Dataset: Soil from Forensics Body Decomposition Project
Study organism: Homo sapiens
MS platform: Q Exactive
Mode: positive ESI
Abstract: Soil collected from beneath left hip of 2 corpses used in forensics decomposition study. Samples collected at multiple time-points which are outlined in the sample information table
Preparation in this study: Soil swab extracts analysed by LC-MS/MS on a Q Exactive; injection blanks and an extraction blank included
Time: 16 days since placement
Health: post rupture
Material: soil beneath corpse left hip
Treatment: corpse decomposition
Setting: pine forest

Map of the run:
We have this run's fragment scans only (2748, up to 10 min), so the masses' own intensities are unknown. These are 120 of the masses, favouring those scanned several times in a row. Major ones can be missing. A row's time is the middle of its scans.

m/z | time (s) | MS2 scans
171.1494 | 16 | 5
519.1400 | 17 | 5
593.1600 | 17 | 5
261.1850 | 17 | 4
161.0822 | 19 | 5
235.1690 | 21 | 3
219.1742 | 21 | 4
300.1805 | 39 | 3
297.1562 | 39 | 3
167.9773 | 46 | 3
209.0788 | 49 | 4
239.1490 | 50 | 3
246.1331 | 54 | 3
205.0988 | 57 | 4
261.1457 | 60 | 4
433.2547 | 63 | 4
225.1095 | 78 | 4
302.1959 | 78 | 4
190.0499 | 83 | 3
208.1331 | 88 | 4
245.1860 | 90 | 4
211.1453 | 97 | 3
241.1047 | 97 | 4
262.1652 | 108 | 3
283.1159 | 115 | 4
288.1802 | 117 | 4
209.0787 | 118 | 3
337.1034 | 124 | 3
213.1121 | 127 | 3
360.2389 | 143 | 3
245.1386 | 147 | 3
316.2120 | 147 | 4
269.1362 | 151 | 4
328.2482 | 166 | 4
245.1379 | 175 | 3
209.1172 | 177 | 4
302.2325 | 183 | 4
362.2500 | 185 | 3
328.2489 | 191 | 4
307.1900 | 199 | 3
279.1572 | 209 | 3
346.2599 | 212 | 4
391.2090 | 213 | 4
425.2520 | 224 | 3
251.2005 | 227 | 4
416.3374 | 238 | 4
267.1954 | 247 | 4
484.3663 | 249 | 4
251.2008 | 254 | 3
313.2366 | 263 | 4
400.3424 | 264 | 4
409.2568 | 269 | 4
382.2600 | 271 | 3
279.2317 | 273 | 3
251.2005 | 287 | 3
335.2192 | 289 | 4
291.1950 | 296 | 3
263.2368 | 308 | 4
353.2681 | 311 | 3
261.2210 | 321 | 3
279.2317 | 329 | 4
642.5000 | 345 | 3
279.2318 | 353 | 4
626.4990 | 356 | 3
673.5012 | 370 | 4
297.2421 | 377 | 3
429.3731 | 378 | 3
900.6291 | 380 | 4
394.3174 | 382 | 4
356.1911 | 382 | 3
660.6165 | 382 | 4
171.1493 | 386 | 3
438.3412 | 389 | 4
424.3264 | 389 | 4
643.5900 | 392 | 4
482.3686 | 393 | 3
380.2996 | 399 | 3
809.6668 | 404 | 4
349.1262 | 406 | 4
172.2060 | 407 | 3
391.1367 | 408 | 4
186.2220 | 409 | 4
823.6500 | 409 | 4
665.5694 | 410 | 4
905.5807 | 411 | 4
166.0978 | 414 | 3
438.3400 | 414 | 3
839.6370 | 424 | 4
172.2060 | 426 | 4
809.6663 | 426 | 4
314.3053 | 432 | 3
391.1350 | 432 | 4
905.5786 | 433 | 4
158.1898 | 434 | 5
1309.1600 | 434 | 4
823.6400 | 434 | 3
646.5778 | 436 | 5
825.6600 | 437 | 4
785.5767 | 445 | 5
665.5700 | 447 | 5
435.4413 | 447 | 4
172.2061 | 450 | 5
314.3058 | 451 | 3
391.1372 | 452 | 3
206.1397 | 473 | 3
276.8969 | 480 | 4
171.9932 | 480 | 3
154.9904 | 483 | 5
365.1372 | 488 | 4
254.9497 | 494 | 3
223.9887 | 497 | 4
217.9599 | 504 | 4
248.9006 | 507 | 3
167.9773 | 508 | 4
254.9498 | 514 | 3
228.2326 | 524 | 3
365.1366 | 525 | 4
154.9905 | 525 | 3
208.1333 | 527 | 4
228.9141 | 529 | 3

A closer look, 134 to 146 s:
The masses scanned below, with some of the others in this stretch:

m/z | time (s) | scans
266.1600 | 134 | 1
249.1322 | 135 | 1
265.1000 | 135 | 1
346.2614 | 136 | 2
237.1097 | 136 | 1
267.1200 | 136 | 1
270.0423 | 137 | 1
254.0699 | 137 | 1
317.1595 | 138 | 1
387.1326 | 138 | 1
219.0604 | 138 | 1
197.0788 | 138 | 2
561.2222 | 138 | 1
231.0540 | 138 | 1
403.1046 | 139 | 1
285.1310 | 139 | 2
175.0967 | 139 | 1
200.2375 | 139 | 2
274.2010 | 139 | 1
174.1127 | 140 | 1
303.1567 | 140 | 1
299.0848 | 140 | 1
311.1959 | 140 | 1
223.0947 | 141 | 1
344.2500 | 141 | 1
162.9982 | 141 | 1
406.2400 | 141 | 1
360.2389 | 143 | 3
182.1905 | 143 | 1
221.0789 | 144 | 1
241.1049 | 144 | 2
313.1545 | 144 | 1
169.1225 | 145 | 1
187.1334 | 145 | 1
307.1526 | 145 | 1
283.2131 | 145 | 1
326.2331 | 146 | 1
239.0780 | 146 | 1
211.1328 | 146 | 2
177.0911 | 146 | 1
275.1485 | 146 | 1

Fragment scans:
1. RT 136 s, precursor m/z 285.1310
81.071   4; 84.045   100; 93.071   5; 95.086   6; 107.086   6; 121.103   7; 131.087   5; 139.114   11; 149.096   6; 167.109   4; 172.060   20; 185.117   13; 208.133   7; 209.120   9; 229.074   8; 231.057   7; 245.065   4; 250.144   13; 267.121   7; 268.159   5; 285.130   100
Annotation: Tentative composition C12H22NaO6+. Another ion of the same compound would help confirm this. Some main peaks are unassigned, so the spectrum may be mixed.

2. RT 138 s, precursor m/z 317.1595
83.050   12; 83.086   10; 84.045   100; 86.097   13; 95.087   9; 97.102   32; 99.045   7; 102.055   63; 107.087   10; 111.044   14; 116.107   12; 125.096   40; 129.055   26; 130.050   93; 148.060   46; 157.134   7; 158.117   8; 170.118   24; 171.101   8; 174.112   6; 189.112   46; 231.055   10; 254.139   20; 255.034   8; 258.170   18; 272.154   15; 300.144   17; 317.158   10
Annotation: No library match. Formula: undetermined. By mass alone: 171.101 C9H15O3+, 170.118 C9H16NO2+, 158.117 C8H16NO2+, 157.134 C8H17N2O+, 130.050 C5H8NO3+, 129.055 C6H9O3+, 125.096 C8H13O+, 116.107 C6H14NO+, 111.044 C6H7O2+, 102.055 C4H8NO2+, 99.045 C5H7O2+, 97.102 C7H13+, 86.097 C5H12N+, 84.045 C4H6NO+, 83.086 C6H11+, 83.050 C5H7O+.

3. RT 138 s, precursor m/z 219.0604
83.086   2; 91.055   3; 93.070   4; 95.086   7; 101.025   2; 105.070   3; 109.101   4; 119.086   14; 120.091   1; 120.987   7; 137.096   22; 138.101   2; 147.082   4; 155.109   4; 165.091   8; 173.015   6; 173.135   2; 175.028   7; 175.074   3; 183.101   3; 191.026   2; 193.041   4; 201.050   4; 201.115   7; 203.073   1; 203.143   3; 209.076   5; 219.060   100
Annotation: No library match. Formula: undetermined. Losses from the precursor: H2O to 201.050. By mass alone: 119.086 C9H11+, 105.070 C8H9+, 93.070 C7H9+, 91.055 C7H7+.

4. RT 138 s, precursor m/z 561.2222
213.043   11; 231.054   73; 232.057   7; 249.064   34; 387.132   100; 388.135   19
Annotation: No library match. Tentative formulas, best first: C23H37N4O10S+, score 0.40.

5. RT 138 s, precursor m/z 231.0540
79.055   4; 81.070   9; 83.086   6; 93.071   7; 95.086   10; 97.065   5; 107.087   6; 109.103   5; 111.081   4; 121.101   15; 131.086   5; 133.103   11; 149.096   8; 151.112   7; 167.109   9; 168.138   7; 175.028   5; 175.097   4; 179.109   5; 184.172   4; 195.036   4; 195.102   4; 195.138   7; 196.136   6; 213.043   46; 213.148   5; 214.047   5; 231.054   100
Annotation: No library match. Formula: undetermined. Losses from the precursor: H2O to 213.043. By mass alone: 111.081 C7H11O+, 97.065 C6H9O+, 95.086 C7H11+, 83.086 C6H11+, 81.070 C6H9+, 79.055 C6H7+.

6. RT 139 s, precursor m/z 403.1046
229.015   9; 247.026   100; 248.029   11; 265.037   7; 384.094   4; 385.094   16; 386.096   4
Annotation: Likely iron adduct ion: FeC16H27O8+.

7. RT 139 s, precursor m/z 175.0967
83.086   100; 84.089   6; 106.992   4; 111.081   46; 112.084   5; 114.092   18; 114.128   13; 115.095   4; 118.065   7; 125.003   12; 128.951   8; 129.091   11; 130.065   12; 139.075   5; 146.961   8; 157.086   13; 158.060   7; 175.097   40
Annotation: Likely formula C8H14O4 ([M+H]+, ion C8H15O4+).
Peak formulas, by exact mass:
- 83.086 = C6H11+ (C2H4O4 lost)
- 111.081 = C7H11O+ (CH2O2 + H2O lost)
- 129.091 = C7H13O2+ (CH2O2 lost)
- 139.075 = C8H11O2+ (2 H2O lost)
- 157.086 = C8H13O3+ (H2O lost)
- 175.097 = C8H15O4+ (precursor)

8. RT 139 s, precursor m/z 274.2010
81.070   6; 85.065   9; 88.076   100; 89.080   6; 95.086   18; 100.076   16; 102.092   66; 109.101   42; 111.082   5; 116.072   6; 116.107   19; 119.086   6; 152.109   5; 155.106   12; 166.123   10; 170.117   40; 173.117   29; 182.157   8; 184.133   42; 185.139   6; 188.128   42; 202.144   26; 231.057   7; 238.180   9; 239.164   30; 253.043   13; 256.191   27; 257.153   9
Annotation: Composition C14H28NO4+; not identified further. A better scan would help confirm this.
Peak formulas, by exact mass:
- 81.070 = C6H9+
- 85.065 = C5H9O+
- 95.086 = C7H11+
- 109.101 = C8H13+
- 119.086 = C9H11+
- 155.106 = C9H15O2+
- 170.117 = C9H16NO2+
- 173.117 = C9H17O3+
- 184.133 = C10H18NO2+ (C4H10O2 lost)
- 188.128 = C9H18NO3+ (C5H10O lost)
- 202.144 = C10H20NO3+ (C4H8O lost)
- 238.180 = C14H24NO2+ (2 H2O lost)
- 239.164 = C14H23O3+ (H2O + NH3 lost)
- 256.191 = C14H26NO3+ (H2O lost)

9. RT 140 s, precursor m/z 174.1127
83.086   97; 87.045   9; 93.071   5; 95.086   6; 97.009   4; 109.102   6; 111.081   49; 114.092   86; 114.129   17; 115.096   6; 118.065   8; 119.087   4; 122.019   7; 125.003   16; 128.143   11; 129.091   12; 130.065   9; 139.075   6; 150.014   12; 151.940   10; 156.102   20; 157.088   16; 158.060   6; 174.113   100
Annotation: Composition C8H16NO3+; not identified further.
Peak formulas, by exact mass:
- 83.086 = C6H11+ (C2H5NO3 lost)
- 95.086 = C7H11+ (CH5NO3 lost)
- 111.081 = C7H11O+ (CH5NO2 lost)
- 129.091 = C7H13O2+ (CH3NO lost)
- 139.075 = C8H11O2+ (H2O + NH3 lost)
- 156.102 = C8H14NO2+ (H2O lost)
- 174.113 = C8H16NO3+ (precursor)

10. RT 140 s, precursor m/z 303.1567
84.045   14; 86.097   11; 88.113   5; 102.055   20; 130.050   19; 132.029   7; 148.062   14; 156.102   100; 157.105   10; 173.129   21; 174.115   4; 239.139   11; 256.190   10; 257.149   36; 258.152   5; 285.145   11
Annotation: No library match. Formula: undetermined. By mass alone: 173.129 C8H17N2O2+, 156.102 C8H14NO2+, 148.062 C6H6N5+, 130.050 C5H8NO3+, 102.055 C4H8NO2+, 86.097 C5H12N+, 84.045 C4H6NO+.

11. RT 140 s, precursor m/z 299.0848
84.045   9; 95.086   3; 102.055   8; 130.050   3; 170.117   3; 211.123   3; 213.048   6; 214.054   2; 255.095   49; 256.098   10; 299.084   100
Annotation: Tentative composition C16H15N2O2S+. A better scan would help confirm this.
Peak formulas, by exact mass:
- 84.045 = C4H6NO+
- 102.055 = C4H8NO2+
- 211.123 = C14H15N2+ (C2O2S lost)
- 213.048 = C12H9N2S+ (C4H6O2 lost)
- 255.095 = C15H15N2S+ (CO2 lost)
- 299.084 = C16H15N2O2S+ (precursor)

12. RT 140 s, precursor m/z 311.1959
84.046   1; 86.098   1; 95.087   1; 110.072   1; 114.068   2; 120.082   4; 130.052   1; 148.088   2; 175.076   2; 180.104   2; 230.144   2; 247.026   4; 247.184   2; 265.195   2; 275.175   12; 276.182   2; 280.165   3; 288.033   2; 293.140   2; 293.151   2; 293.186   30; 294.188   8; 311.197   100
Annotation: Likely formula C16H26N2O4 ([M+H]+, ion C16H27N2O4+).
Peak formulas, by exact mass:
- 275.175 = C16H23N2O2+ (2 H2O lost)
- 293.186 = C16H25N2O3+ (H2O lost)
- 311.197 = C16H27N2O4+ (precursor)

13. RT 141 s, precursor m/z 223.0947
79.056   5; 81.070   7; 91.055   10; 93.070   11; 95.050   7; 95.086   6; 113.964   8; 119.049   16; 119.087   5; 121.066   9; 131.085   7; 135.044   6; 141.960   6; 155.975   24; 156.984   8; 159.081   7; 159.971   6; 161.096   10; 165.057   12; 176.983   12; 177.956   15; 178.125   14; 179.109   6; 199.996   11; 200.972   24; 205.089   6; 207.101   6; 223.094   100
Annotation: Tentative composition C10H16NaO4+. Another ion of the same compound would help confirm this.

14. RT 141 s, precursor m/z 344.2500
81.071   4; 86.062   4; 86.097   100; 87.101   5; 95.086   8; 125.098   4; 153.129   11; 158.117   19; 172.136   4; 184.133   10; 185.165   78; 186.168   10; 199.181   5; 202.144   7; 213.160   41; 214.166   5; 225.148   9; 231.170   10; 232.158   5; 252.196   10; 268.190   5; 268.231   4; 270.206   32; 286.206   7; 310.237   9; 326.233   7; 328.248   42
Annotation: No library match. Formula: undetermined. By mass alone: 95.086 C7H11+, 86.097 C5H12N+.

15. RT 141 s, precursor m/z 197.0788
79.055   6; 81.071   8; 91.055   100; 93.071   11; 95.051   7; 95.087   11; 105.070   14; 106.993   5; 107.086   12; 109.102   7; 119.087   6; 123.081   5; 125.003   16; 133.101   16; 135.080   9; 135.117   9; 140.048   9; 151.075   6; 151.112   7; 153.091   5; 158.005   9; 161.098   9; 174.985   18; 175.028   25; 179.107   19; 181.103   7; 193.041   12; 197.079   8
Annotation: Elutes with scan 7, and the two masses fit one molecule, C8H14O4, as [M+H]+ there and [M+Na]+ here. The ion is then C8H14NaO4+.

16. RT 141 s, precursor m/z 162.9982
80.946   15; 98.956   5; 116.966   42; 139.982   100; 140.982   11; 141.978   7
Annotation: Likely inorganic or metal-containing ion.

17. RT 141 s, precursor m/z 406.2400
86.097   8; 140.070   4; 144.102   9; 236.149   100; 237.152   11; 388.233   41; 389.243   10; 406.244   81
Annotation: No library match. Formula: undetermined. By mass alone: 144.102 C7H14NO2+, 86.097 C5H12N+.

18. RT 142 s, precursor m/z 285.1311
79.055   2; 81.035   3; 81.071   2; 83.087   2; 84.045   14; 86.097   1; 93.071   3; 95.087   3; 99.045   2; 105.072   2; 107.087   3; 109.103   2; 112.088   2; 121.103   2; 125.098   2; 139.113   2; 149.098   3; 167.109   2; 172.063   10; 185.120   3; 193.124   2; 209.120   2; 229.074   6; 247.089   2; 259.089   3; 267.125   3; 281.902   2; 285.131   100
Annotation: Tentative composition C12H22NaO6+. Another ion of the same compound would help confirm this.

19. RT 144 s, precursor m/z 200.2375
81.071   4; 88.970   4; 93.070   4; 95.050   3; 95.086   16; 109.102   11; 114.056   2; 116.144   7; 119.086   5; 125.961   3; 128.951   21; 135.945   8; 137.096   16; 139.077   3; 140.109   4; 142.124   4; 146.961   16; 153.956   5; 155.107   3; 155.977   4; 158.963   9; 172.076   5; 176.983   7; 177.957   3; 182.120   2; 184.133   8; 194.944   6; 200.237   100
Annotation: Likely inorganic or metal-containing ion. A better scan would help confirm this.

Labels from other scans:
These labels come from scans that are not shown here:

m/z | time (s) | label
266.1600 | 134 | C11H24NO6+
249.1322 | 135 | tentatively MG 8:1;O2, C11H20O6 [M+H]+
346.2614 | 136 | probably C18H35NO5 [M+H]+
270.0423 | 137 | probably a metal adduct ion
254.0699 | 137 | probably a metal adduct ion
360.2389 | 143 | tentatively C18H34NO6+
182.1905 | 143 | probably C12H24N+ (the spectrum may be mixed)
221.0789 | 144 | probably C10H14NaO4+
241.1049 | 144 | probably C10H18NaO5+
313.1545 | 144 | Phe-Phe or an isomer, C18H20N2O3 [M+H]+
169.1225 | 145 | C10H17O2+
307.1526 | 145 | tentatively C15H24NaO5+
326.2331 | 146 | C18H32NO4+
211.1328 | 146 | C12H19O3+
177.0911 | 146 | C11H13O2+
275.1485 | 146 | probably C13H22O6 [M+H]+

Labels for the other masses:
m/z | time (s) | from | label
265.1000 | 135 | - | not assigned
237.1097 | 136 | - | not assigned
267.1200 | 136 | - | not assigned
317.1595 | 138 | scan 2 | not assigned
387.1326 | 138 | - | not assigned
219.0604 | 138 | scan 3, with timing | probably [M+2Na-H]+ of the molecule that gives 175.0967 (C8H14O4)
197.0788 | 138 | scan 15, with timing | probably [M+Na]+ of the molecule that gives 175.0967 (C8H14O4)
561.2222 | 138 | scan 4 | not assigned
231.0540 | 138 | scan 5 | not assigned
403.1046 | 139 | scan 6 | probably an iron adduct ion
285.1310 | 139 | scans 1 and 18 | tentatively C12H22NaO6+ (the spectrum may be mixed)
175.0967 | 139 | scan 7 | probably C8H14O4 [M+H]+
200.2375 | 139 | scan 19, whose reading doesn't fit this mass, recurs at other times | not assigned (perhaps background, or a peak's tail)
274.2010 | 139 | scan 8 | probably C14H28NO4+
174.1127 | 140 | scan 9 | C8H16NO3+
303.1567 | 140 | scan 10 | not assigned
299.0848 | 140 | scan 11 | tentatively C16H15N2O2S+
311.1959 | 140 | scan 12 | probably C16H26N2O4 [M+H]+
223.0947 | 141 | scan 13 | tentatively C10H16NaO4+
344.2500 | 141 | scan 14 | not assigned
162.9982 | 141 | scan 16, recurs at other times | probably an inorganic or metal-containing ion (perhaps background, or a peak's tail)
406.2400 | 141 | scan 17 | not assigned
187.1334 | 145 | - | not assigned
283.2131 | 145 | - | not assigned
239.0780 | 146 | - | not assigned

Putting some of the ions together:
- At 139 s, 3 masses probably come from one molecule, C8H14O4: 175.0967 [M+H]+, 197.0788 [M+Na]+ and 219.0604 [M+2Na-H]+.